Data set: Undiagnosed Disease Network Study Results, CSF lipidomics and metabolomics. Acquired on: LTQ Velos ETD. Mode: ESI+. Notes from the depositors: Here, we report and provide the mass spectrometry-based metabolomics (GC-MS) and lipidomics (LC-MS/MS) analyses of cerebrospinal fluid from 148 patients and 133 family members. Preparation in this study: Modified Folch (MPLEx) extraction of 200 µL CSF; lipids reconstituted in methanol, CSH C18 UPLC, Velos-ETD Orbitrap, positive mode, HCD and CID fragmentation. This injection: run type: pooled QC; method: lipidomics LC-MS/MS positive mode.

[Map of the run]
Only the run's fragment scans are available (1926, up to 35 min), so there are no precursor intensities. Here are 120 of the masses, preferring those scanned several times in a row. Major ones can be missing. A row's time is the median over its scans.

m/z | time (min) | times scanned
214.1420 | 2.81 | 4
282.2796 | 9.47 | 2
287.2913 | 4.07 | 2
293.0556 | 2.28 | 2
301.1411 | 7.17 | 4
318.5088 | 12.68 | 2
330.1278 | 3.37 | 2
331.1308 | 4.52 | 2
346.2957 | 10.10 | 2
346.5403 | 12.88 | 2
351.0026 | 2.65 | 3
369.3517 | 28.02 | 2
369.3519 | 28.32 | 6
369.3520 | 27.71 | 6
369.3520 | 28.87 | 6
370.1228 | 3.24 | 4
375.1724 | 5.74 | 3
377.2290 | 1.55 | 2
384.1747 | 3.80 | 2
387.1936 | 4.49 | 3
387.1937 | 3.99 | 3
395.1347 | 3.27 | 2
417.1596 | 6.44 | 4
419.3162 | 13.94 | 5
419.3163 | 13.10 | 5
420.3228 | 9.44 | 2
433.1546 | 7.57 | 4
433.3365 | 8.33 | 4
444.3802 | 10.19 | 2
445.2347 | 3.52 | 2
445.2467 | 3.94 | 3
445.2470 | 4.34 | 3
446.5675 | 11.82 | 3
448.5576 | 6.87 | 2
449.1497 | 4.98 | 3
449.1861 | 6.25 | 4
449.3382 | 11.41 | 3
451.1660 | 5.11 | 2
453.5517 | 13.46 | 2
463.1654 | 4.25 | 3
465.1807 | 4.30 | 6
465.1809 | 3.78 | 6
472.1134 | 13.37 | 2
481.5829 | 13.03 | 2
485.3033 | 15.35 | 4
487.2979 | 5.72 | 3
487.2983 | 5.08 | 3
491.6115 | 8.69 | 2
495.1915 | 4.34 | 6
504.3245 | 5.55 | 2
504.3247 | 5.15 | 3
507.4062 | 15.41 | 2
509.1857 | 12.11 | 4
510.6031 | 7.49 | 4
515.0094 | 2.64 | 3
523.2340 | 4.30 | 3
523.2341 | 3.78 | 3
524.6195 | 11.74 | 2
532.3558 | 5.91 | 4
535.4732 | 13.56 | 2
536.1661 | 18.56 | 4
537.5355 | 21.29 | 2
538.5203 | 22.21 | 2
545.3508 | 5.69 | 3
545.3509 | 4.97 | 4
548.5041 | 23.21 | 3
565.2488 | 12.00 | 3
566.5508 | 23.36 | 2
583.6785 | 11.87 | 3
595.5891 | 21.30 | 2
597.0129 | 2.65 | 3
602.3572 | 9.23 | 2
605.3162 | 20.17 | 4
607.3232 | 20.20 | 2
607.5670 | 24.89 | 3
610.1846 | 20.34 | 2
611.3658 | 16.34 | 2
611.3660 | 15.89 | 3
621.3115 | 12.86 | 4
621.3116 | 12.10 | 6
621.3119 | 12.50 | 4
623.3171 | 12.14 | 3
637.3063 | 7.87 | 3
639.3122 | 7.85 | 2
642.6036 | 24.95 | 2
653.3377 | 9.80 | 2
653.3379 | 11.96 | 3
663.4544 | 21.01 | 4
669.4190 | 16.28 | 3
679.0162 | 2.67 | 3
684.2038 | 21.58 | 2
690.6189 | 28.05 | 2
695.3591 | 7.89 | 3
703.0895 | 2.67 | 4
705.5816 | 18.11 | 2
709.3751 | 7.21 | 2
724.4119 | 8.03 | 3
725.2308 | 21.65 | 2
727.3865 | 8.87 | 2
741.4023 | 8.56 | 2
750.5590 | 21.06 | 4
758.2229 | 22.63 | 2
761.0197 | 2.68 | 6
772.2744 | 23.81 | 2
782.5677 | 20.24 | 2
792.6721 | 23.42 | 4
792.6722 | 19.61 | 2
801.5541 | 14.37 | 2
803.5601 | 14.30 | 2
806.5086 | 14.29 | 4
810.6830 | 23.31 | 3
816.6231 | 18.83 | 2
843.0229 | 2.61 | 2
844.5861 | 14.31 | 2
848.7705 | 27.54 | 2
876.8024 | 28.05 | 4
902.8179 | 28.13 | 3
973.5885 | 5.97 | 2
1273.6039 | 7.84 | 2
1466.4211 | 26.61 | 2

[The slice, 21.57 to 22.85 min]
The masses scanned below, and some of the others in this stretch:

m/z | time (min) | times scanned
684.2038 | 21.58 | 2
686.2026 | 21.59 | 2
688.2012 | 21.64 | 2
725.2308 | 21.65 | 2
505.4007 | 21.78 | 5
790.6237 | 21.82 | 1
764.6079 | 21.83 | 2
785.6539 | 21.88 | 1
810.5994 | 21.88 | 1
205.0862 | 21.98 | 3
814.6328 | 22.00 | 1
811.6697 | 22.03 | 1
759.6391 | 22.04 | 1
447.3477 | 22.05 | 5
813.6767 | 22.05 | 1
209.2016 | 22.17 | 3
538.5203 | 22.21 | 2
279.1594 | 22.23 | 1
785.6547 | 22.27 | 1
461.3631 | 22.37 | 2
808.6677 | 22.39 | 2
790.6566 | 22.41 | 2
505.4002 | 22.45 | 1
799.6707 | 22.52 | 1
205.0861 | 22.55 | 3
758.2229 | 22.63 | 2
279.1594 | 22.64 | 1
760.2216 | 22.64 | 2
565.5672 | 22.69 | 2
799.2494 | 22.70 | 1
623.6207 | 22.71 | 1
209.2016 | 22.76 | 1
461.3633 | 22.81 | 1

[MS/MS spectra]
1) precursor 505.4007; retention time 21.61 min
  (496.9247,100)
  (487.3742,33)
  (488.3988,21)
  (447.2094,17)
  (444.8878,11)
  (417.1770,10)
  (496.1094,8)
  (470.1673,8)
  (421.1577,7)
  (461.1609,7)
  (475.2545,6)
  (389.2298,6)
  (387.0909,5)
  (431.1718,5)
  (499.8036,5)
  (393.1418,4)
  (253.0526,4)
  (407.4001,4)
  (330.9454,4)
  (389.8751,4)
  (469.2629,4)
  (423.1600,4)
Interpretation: Tentative composition C30H53N2O4+. This scan alone may not settle the call.

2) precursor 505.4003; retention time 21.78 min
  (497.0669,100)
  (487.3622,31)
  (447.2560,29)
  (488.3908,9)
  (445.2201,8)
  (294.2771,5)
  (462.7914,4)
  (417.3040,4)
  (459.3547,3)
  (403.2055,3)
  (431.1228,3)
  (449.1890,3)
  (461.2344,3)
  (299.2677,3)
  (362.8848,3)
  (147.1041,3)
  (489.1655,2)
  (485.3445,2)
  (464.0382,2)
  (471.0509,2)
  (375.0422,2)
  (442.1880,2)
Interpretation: Tentative composition C30H53N2O4+. This scan alone may not settle the call.

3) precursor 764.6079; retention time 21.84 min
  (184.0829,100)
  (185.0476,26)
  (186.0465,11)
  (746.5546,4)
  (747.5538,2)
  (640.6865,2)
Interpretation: Tentative composition C42H85NO8P+. What was isolated is the M+2 isotope of that ion.

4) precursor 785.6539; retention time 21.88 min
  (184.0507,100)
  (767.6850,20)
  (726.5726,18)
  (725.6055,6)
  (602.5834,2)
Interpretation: Probably SM 40:2;O2, C45H89N2O6P, as [M+H]+. Estimated probability 0.81.

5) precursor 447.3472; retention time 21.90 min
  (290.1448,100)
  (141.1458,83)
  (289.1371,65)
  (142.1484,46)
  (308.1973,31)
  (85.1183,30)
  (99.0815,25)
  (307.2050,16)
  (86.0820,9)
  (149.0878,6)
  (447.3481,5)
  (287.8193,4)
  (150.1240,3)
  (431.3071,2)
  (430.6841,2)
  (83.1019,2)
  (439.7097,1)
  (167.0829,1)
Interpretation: Tentative composition C28H47O4+. Some main peaks are unassigned, so the spectrum may be mixed.

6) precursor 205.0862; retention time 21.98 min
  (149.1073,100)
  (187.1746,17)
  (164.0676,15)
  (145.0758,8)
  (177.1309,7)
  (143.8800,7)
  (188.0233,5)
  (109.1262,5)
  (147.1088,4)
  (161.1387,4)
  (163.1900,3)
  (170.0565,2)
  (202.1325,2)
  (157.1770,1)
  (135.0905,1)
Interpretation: Composition C12H13O3+; not identified further. This scan alone may not settle the call. Some main peaks are unassigned, so the spectrum may be mixed.

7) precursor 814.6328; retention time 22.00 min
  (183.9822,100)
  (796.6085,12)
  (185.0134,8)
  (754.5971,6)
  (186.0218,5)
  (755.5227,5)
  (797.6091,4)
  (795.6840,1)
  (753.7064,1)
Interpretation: Tentative composition C46H89NO8P+. This scan alone may not settle the call. Some main peaks are unassigned, so the spectrum may be mixed.

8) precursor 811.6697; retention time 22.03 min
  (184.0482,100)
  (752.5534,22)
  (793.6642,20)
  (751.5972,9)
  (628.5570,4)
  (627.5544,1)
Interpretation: Tentative composition C47H92N2O6P+. This scan alone may not settle the call.

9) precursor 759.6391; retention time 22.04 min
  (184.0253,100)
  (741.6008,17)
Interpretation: Tentative composition C43H88N2O6P+. This scan alone may not settle the call.

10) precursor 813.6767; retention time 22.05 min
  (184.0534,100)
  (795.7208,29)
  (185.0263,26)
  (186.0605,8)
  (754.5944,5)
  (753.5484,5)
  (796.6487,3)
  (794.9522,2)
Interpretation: A weak lead: SM 42:3;O2, C47H91N2O6P, [M+H]+. What was isolated is the M+2 isotope of that ion. Estimated probability 0.65.

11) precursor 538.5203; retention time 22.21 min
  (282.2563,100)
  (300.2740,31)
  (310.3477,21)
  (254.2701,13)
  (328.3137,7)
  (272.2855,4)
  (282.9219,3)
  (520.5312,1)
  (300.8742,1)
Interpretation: Tentative composition C34H68NO3+. Estimated probability 0.74.
Fragment ions:
- m/z 310.3477 C21H44N+

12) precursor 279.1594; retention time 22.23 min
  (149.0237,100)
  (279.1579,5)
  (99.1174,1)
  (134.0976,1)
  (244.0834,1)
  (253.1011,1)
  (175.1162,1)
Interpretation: Likely formula C16H22O4 ([M+H]+, ion C16H23O4+). Estimated probability 0.84.
Structure candidates for C16H22O4 [M+H]+, most likely first:
- Dibutyl phthalate, CCCCOC(=O)c1ccccc1C(=O)OCCCC: 0.23
- Diisobutyl phthalate, CC(C)COC(=O)c1ccccc1C(=O)OCC(C)C: 0.06
- Octyl hydrogen phthalate, CCCCCCCCOC(=O)c1ccccc1C(=O)O: 0.06
- something else: 0.65
Fragment ions:
- m/z 279.1579 C16H23O4+ (precursor)
- m/z 149.0237 C8H5O3+ (C8H18O lost)

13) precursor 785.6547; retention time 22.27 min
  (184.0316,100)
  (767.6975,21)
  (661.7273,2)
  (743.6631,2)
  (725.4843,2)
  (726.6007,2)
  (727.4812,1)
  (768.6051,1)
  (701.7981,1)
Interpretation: Probably SM 40:2;O2, C45H89N2O6P, as [M+H]+. This scan alone may not settle the call. Estimated probability 0.79.

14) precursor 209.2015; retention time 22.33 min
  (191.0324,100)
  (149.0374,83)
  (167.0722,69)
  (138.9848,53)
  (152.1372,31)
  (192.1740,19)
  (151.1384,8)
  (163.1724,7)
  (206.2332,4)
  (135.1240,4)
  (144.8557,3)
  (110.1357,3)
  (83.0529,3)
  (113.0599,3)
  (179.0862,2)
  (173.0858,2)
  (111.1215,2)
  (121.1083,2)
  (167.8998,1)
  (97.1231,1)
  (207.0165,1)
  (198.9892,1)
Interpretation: Composition C13H25N2+; not identified further. This scan alone may not settle the call. Some main peaks are unassigned, so the spectrum may be mixed.

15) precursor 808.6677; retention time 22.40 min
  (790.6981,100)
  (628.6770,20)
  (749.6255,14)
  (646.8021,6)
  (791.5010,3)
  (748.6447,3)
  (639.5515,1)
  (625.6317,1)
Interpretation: Composition C48H90NO8+; not identified further. This scan alone may not settle the call. Some main peaks are unassigned, so the spectrum may be mixed.

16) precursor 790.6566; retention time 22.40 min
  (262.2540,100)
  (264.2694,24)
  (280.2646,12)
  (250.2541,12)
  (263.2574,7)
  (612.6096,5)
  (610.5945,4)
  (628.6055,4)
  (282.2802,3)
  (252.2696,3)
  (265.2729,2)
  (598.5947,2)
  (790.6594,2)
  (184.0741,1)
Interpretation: A weak lead: HexCer 42:3;O2, C48H89NO8, [M+H-H2O]+. Estimated probability 0.57.
Fragment ions:
- m/z 790.6594 C48H88NO7+ (precursor)
- m/z 612.6096 C42H78NO+ (C6H10O6 lost)
- m/z 280.2646 C18H34NO+
- m/z 264.2694 C18H34N+
- m/z 262.2540 C18H32N+
- m/z 250.2541 C17H32N+

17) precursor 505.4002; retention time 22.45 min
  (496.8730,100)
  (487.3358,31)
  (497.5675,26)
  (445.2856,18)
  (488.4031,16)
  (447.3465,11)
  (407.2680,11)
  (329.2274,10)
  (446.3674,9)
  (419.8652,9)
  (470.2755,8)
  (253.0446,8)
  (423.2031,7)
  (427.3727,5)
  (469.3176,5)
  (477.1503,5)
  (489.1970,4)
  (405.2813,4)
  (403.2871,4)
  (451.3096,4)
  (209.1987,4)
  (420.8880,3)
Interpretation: Tentative composition C30H53N2O4+. This scan alone may not settle the call. Some main peaks are unassigned, so the spectrum may be mixed.

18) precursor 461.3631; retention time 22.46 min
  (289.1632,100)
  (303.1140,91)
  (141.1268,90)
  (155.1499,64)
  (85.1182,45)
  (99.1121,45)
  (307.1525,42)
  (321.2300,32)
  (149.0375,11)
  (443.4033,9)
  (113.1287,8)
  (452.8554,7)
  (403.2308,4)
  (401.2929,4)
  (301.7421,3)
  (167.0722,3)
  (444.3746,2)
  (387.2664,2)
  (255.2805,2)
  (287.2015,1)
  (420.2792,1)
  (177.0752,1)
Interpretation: Composition C29H49O4+; not identified further. This scan alone may not settle the call. Some main peaks are unassigned, so the spectrum may be mixed.

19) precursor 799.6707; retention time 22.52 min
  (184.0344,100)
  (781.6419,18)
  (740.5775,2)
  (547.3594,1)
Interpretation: Composition C46H92N2O6P+; not identified further. This scan alone may not settle the call. Some main peaks are unassigned, so the spectrum may be mixed.

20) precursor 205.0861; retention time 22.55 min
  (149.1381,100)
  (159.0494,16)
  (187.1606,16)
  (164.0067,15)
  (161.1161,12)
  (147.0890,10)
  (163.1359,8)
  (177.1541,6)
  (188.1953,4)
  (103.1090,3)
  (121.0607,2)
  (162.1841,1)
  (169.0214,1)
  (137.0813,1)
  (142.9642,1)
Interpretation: Tentative composition C12H13O3+. This scan alone may not settle the call. Some main peaks are unassigned, so the spectrum may be mixed.

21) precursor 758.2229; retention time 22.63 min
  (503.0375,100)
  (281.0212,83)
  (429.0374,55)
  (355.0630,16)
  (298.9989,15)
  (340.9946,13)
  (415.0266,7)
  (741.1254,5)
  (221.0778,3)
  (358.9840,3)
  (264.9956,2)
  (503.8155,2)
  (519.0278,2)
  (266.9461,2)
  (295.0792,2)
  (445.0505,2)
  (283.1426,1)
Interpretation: Likely siloxane background ion. This scan alone may not settle the call. Estimated probability 0.93.

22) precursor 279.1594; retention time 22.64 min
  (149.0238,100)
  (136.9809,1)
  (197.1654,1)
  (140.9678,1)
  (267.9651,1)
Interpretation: Likely formula C16H22O4 ([M+H]+, ion C16H23O4+). Estimated probability 0.79.
Fragment ions:
- m/z 149.0238 C8H5O3+ (C8H18O lost)

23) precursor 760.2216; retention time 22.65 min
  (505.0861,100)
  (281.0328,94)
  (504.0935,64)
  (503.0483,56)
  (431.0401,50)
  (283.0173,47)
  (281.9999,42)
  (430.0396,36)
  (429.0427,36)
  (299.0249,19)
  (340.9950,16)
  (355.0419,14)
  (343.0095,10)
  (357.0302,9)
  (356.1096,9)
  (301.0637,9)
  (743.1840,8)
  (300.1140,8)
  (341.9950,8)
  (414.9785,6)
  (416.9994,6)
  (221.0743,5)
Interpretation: Likely siloxane background ion. This scan alone may not settle the call. Estimated probability 0.93.

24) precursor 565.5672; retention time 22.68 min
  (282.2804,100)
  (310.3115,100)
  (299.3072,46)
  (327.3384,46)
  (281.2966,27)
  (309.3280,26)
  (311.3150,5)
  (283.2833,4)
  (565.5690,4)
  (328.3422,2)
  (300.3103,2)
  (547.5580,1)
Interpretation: [M+H]+ of C36H72N2O2; probably N-[2-(hexadecanoylamino)ethyl]octadecanamide, CCCCCCCCCCCCCCCCCC(=O)NCCNC(=O)CCCCCCCCCCCCCCC or a near isomer. Estimated probability 0.73.
Fragment ions:
- m/z 565.5690 C36H73N2O2+ (precursor)
- m/z 327.3384 C20H43N2O+
- m/z 310.3115 C20H40NO+
- m/z 309.3280 C20H41N2+
- m/z 299.3072 C18H39N2O+
- m/z 282.2804 C18H36NO+
- m/z 281.2966 C18H37N2+

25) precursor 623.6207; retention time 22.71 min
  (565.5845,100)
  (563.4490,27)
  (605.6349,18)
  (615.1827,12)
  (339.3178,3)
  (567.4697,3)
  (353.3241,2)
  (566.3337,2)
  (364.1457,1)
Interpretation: Likely inorganic or metal-containing ion. This scan alone may not settle the call. Estimated probability 0.78.

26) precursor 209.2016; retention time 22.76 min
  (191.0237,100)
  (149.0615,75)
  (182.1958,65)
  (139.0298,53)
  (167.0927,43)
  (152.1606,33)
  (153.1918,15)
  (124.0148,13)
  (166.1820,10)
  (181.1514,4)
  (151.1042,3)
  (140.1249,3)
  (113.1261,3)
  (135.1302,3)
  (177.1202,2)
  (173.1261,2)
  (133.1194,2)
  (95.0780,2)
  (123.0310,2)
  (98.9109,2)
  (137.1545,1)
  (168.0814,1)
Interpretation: Composition C13H25N2+; not identified further. This scan alone may not settle the call. Some main peaks are unassigned, so the spectrum may be mixed.

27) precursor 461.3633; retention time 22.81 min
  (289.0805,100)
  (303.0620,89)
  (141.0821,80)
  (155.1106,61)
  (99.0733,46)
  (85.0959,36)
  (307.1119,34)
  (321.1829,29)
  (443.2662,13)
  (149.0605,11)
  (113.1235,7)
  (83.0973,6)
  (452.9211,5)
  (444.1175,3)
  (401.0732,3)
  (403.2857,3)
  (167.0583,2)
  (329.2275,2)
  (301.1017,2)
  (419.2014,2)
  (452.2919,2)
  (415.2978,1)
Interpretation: Tentative composition C29H49O4+. This scan alone may not settle the call. Some main peaks are unassigned, so the spectrum may be mixed.

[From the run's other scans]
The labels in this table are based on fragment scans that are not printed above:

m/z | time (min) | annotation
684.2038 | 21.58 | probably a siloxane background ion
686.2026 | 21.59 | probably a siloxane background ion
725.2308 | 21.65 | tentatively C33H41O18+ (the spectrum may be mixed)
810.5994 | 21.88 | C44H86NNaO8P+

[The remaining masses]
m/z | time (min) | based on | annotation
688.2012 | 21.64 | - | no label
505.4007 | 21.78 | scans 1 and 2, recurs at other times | tentatively C30H53N2O4+ (perhaps background, or a peak's tail)
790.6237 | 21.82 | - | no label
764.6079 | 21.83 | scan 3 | perhaps an isotope peak of C42H85NO8P+
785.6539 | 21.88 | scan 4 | likely SM 40:2;O2, C45H89N2O6P [M+H]+
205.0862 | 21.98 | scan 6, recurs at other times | probably C12H13O3+ (the spectrum may be mixed) (perhaps background, or a peak's tail)
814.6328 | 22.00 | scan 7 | tentatively C46H89NO8P+ (the spectrum may be mixed)
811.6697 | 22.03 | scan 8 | tentatively C47H92N2O6P+
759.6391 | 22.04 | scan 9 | tentatively C43H88N2O6P+
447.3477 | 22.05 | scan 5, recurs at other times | tentatively C28H47O4+ (the spectrum may be mixed) (perhaps background, or a peak's tail)
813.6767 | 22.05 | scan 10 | perhaps an isotope peak of C47H92N2O6P+
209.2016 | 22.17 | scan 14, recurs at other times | probably C13H25N2+ (the spectrum may be mixed) (perhaps background, or a peak's tail)
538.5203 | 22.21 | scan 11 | tentatively C34H68NO3+
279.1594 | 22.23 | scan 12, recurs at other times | probably C16H22O4 [M+H]+ (perhaps background, or a peak's tail)
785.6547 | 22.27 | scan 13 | likely SM 40:2;O2, C45H89N2O6P [M+H]+
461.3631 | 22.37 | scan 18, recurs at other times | probably C29H49O4+ (the spectrum may be mixed) (perhaps background, or a peak's tail)
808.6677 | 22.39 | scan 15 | probably C48H90NO8+ (the spectrum may be mixed)
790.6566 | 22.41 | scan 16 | tentatively HexCer 42:3;O2, C48H89NO8 [M+H-H2O]+
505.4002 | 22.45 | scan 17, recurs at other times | tentatively C30H53N2O4+ (the spectrum may be mixed) (perhaps background, or a peak's tail)
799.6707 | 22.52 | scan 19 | probably C46H92N2O6P+ (the spectrum may be mixed)
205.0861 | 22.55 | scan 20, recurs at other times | tentatively C12H13O3+ (the spectrum may be mixed) (perhaps background, or a peak's tail)
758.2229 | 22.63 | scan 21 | probably a siloxane background ion
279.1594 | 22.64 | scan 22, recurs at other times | probably C16H22O4 [M+H]+ (perhaps background, or a peak's tail)
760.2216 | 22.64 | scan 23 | probably a siloxane background ion
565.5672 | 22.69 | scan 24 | likely N-[2-(hexadecanoylamino)ethyl]octadecanamide or an isomer, C36H72N2O2 [M+H]+, usually a lab contaminant
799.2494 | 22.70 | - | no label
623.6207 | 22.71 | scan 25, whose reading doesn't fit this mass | no label
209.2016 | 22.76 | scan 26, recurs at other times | probably C13H25N2+ (the spectrum may be mixed) (perhaps background, or a peak's tail)
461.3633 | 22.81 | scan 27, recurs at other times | tentatively C29H49O4+ (the spectrum may be mixed) (perhaps background, or a peak's tail)